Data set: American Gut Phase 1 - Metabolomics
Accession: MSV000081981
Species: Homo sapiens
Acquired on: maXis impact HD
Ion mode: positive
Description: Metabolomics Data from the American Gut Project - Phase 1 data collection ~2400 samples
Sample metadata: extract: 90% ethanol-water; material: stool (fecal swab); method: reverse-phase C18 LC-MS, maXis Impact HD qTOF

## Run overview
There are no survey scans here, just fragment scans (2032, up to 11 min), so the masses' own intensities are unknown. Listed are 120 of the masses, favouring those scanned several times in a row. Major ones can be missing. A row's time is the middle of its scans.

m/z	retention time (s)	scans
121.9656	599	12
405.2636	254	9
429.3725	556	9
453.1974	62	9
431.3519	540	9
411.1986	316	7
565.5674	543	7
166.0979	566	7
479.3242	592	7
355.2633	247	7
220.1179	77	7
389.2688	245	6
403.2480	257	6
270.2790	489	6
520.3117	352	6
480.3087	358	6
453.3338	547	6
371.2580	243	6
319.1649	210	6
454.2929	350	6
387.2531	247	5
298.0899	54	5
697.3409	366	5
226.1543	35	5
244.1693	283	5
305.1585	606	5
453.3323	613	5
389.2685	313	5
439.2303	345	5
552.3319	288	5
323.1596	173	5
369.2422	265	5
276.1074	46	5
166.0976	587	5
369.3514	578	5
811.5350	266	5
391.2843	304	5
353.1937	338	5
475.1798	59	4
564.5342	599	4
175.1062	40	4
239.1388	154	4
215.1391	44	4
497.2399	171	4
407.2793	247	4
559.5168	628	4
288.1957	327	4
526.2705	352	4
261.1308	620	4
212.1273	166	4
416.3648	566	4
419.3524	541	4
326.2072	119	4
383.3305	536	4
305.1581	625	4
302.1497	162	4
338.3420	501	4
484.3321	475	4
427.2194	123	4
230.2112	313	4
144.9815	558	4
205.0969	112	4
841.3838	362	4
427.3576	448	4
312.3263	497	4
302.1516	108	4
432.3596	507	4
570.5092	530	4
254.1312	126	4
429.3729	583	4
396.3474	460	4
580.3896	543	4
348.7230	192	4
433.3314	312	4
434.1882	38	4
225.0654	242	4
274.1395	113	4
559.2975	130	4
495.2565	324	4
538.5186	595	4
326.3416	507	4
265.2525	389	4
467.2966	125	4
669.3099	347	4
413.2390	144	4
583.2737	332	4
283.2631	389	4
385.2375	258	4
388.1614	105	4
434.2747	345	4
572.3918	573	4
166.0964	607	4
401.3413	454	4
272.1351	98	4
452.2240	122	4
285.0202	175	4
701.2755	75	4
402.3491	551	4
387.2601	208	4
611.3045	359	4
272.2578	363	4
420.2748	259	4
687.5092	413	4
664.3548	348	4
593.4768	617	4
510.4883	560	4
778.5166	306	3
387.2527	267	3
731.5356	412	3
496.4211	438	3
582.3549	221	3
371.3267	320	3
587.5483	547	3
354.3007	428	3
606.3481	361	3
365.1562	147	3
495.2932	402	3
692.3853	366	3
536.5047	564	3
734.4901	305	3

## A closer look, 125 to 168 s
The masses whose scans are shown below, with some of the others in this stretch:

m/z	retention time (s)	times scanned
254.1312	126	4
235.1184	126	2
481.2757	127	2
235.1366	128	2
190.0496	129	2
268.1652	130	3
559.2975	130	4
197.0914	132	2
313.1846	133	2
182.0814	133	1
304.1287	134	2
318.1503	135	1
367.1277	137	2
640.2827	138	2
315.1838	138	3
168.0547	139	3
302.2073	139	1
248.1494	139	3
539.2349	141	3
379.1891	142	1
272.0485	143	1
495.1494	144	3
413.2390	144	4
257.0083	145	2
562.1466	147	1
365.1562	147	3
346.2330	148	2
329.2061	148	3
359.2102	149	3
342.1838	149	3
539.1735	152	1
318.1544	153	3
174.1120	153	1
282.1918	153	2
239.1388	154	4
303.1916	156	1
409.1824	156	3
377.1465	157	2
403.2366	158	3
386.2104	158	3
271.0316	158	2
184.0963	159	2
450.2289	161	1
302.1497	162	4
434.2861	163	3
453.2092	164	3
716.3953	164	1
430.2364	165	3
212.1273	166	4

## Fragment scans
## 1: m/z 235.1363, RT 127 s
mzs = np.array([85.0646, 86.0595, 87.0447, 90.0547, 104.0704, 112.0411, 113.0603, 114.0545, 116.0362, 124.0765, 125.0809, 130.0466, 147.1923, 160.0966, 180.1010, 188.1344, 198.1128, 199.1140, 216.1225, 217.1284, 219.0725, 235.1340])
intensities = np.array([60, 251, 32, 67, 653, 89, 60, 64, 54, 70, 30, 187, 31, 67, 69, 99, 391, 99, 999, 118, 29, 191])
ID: [M+H]+ of C10H19NO5; a weak lead is Hopantenic acid, CC(C)(CO)C(O)C(=O)NCCCC(=O)O or something close to it. What was isolated is the M+1 isotope of that ion.

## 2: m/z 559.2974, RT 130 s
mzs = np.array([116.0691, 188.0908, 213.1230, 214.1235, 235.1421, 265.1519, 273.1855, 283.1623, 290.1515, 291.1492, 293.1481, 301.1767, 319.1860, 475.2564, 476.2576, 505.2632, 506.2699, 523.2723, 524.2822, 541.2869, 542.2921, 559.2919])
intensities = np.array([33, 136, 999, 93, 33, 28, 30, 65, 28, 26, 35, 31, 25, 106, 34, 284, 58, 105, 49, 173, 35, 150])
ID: Losses from the precursor: H2O to 541.2869, 3 H2O to 505.2632. Formula: undetermined. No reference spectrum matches.

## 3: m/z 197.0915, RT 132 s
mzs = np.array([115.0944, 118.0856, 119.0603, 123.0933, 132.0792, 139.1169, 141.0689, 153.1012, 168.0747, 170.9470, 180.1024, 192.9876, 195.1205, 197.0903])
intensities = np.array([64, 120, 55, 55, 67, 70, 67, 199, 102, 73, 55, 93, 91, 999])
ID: Ion formula probably C9H13N2O3+. A better scan would help confirm this.

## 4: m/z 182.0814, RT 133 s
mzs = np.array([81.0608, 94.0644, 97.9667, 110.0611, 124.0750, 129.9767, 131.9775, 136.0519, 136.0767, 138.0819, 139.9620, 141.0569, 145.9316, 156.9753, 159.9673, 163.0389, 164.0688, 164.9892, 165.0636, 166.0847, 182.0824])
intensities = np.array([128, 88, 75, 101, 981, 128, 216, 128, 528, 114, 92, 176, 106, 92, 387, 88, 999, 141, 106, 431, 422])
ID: Likely formula C9H11NO3 ([M+H]+, ion C9H12NO3+).

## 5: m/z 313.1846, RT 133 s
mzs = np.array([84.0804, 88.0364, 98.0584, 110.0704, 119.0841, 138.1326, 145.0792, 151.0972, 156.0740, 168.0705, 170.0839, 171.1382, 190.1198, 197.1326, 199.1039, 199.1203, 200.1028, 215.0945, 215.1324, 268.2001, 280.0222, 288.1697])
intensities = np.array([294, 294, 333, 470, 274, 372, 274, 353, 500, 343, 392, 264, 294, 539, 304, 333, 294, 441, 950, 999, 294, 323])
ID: Low-mass fragments fit 151.0972 C7H11N4+, 110.0704 C5H8N3+, 84.0804 C5H10N+. Often a marker: 110.0704 (histidine immonium), 84.0804 (lysine or pipecolate immonium); isomers are possible. Formula: undetermined. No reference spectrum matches.

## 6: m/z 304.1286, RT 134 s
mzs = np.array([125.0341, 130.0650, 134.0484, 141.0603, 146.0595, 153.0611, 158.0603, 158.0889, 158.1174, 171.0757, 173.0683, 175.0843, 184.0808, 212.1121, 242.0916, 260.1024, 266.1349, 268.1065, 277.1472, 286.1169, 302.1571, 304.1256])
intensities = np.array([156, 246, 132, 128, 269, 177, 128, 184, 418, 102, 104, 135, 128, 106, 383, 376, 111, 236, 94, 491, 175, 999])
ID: Losses from the precursor: H2O to 286.1169, 2 H2O to 268.1065. Ranked ion formulas (unconfirmed): C15H18N3O4+, score 0.91. The first would be C15H17N3O4 as [M+H]+. Under C15H18N3O4+: assigned ions: 286.1169 C15H16N3O3+, 268.1065 C15H14N3O2+, 260.1024 C13H14N3O3+, 242.0916 C13H12N3O2+, 171.0757 C7H11N2O3+, 158.0603 C10H8NO+, 146.0595 C9H8NO+, 130.0650 C9H8N+, 125.0341 C5H5N2O2+. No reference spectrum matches.

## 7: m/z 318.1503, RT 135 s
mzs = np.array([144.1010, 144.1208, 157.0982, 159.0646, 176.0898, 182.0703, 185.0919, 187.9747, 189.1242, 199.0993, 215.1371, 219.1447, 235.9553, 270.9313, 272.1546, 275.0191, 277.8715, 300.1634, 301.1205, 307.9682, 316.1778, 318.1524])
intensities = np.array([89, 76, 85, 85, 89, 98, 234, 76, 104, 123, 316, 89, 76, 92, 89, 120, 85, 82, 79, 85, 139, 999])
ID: Formula: undetermined. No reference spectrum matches.

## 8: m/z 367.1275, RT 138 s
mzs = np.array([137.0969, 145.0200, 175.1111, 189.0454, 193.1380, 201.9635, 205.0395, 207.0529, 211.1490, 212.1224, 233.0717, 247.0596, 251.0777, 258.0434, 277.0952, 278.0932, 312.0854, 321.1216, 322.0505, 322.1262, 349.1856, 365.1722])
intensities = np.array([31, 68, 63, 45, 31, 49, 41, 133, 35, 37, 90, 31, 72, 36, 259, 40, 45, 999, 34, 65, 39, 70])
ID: Ion formula probably C20H19N2O5+. A better scan would help confirm this.
Peak assignments:
175.1111: C12H15O+
207.0529: C10H9NO4+•
277.0952: C17H13N2O2+
312.0854: C17H14NO5+
321.1216: C19H17N2O3+

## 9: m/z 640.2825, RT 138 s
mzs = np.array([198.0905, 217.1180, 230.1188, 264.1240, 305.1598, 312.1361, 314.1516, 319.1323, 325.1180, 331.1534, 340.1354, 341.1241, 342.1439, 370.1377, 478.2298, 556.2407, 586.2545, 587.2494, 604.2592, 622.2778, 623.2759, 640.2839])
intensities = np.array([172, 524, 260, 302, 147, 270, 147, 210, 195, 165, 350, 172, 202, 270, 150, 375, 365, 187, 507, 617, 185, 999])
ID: Losses from the precursor: 2 H2O to 604.2592, C6H10O5 to 478.2298. Formula: undetermined. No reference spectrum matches.

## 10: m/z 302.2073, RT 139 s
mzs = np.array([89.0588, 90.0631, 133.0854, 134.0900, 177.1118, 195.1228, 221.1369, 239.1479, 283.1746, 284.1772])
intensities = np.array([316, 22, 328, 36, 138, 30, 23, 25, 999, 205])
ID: Probably not a sample metabolite as such: magnesium adduct ion, MgC16H31O2Na+.

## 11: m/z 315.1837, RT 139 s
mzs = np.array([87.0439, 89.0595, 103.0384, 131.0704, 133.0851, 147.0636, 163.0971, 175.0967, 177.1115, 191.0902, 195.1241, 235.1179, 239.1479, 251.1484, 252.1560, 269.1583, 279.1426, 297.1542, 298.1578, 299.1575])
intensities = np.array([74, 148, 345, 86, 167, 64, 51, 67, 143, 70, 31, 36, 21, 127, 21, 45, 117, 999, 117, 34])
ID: Probably not a sample metabolite as such: magnesium adduct ion, MgC15H31O3S+.

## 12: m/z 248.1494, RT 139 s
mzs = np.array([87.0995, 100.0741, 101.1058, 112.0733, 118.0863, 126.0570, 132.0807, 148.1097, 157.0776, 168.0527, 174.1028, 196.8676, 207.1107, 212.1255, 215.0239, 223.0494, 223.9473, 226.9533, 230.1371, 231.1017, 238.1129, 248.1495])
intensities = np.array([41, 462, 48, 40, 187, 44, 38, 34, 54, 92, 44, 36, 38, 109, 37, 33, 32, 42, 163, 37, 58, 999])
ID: Likely formula C11H21NO5 ([M+H]+, ion C11H22NO5+).

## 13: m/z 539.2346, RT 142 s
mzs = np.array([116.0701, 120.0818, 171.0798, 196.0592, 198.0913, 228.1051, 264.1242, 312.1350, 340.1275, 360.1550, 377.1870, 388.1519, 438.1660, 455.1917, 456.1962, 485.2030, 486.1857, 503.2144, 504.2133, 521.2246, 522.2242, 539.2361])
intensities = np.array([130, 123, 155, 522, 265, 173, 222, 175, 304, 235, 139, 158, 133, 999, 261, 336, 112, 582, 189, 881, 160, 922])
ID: Losses from the precursor: 3 H2O to 485.2030. Low-mass fragments fit 116.0701 C5H10NO2+. Formula: undetermined. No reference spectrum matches.

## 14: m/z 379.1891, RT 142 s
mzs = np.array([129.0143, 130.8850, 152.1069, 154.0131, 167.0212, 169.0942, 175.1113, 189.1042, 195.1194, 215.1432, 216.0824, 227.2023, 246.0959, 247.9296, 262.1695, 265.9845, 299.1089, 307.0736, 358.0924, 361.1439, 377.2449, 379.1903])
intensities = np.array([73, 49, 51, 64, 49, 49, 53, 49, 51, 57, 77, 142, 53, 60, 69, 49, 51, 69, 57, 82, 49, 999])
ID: Low-mass fragments fit 154.0131 C6H4NO4+, 152.1069 C9H14NO+. Formula: undetermined. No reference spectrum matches.

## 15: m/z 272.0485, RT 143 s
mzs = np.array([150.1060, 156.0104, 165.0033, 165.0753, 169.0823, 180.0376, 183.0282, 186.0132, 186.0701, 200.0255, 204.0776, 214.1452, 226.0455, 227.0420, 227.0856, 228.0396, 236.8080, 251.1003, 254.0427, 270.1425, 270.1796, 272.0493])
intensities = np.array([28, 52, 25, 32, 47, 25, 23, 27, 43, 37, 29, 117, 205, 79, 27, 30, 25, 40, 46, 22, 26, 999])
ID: Composition C13H10N3O2S+; not identified further. A better scan would help confirm this.

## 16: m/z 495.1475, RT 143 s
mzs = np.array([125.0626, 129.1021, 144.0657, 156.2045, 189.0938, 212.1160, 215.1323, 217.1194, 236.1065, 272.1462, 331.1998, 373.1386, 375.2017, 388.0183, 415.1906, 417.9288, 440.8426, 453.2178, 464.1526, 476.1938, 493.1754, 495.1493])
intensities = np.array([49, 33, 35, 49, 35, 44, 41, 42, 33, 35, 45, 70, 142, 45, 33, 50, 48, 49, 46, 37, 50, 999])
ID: Losses from the precursor: SO3 to 415.1906. Low-mass fragments fit 144.0657 C6H10NO3+, 129.1021 C6H13N2O+. Formula: undetermined. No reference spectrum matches.

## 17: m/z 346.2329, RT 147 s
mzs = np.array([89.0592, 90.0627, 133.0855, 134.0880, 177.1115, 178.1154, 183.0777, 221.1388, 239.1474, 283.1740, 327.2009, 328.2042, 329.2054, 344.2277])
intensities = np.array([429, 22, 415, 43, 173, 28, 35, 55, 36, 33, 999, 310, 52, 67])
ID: Low-mass fragments fit 133.0855 C6H13O3+, 89.0592 C4H9O2+. Often a marker: 133.0855 (polyethylene glycol unit), 89.0592 (polyethylene glycol unit); isomers are possible. Formula: undetermined. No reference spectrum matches.

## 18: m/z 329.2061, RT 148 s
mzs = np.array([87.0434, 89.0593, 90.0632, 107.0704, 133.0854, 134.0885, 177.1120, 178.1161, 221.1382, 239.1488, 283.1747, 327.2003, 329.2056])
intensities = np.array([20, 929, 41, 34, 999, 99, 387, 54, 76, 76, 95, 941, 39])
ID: Low-mass fragments fit 133.0854 C6H13O3+, 89.0593 C4H9O2+. Often a marker: 133.0854 (polyethylene glycol unit), 89.0593 (polyethylene glycol unit); isomers are possible. Formula: undetermined. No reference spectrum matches.

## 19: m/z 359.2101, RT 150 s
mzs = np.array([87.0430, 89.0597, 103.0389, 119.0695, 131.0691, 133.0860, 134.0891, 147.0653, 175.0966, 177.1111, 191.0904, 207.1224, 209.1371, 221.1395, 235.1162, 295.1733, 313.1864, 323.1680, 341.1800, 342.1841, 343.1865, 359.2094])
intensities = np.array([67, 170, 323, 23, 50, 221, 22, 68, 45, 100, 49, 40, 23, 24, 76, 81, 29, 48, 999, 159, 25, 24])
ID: Probably not a sample metabolite as such: magnesium adduct ion, MgC17H35O4S+.

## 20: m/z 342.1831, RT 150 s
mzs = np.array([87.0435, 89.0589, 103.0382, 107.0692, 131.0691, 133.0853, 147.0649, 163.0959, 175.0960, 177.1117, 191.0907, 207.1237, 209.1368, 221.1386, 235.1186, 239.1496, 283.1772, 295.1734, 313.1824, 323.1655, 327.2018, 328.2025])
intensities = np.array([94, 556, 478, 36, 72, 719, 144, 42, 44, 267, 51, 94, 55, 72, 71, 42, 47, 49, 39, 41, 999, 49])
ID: Probably not a sample metabolite as such: magnesium adduct ion, MgC18H28N3S+.

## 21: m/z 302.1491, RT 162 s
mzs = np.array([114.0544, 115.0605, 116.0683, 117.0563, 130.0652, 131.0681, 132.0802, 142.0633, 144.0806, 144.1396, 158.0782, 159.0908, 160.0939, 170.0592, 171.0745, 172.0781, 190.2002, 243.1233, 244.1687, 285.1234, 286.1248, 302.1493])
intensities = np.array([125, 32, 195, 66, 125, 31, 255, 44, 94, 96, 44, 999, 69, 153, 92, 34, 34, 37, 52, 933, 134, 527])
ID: C16H19N3O3, [M+H]+: trp-pro or an isomer (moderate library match). NC(Cc1c[nH]c2ccccc12)C(=O)N1CCCC1C(=O)O.
Peak assignments:
132.0802: C9H10N+
144.0806: C10H10N+
159.0908: C10H11N2+
170.0592: C11H8NO+
285.1234: C16H17N2O3+
302.1493: C16H20N3O3+ (precursor)

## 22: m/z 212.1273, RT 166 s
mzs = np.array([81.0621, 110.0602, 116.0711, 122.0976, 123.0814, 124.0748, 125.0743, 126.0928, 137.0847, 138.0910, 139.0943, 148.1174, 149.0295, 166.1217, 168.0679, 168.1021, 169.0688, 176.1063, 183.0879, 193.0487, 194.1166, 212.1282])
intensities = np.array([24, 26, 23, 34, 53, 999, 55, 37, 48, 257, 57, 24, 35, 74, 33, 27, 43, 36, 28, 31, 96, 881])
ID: Composition C11H18NO3+; not identified further.
Peak assignments:
124.0748: C7H10NO+
138.0910: C8H12NO+
166.1217: C10H16NO+
194.1166: C11H16NO2+
212.1282: C11H18NO3+ (precursor)

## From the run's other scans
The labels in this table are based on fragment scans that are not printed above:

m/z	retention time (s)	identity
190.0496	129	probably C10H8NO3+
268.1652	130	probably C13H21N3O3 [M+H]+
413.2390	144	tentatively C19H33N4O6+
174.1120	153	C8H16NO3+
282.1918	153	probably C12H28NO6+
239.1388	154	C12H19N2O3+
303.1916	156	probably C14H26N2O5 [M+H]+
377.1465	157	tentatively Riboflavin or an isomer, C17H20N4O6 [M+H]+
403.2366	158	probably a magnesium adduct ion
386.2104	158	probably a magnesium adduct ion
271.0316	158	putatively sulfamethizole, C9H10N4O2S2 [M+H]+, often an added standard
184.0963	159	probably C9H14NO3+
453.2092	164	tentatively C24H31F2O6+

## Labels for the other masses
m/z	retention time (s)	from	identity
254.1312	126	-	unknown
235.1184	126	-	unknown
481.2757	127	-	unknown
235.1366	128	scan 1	perhaps an isotope peak of C10H20NO5+
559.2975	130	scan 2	unknown
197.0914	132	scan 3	tentatively C9H13N2O3+
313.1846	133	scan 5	unknown
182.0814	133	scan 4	probably C9H11NO3 [M+H]+
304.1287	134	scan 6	unknown
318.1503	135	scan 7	unknown
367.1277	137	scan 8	tentatively C20H19N2O5+
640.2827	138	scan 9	unknown
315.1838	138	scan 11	probably a magnesium adduct ion
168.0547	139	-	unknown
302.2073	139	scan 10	probably a magnesium adduct ion
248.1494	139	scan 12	probably C11H21NO5 [M+H]+
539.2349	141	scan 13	unknown
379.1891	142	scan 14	unknown
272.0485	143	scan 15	probably C13H10N3O2S+
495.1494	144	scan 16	unknown
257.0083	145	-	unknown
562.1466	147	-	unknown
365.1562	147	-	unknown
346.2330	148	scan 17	unknown
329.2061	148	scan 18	unknown
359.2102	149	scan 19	probably a magnesium adduct ion
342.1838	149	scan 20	probably a magnesium adduct ion
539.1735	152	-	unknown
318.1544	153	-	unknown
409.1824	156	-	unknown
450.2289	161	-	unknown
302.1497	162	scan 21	tentatively trp-pro or an isomer, C16H19N3O3 [M+H]+
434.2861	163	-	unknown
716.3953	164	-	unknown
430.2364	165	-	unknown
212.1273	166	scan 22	C11H18NO3+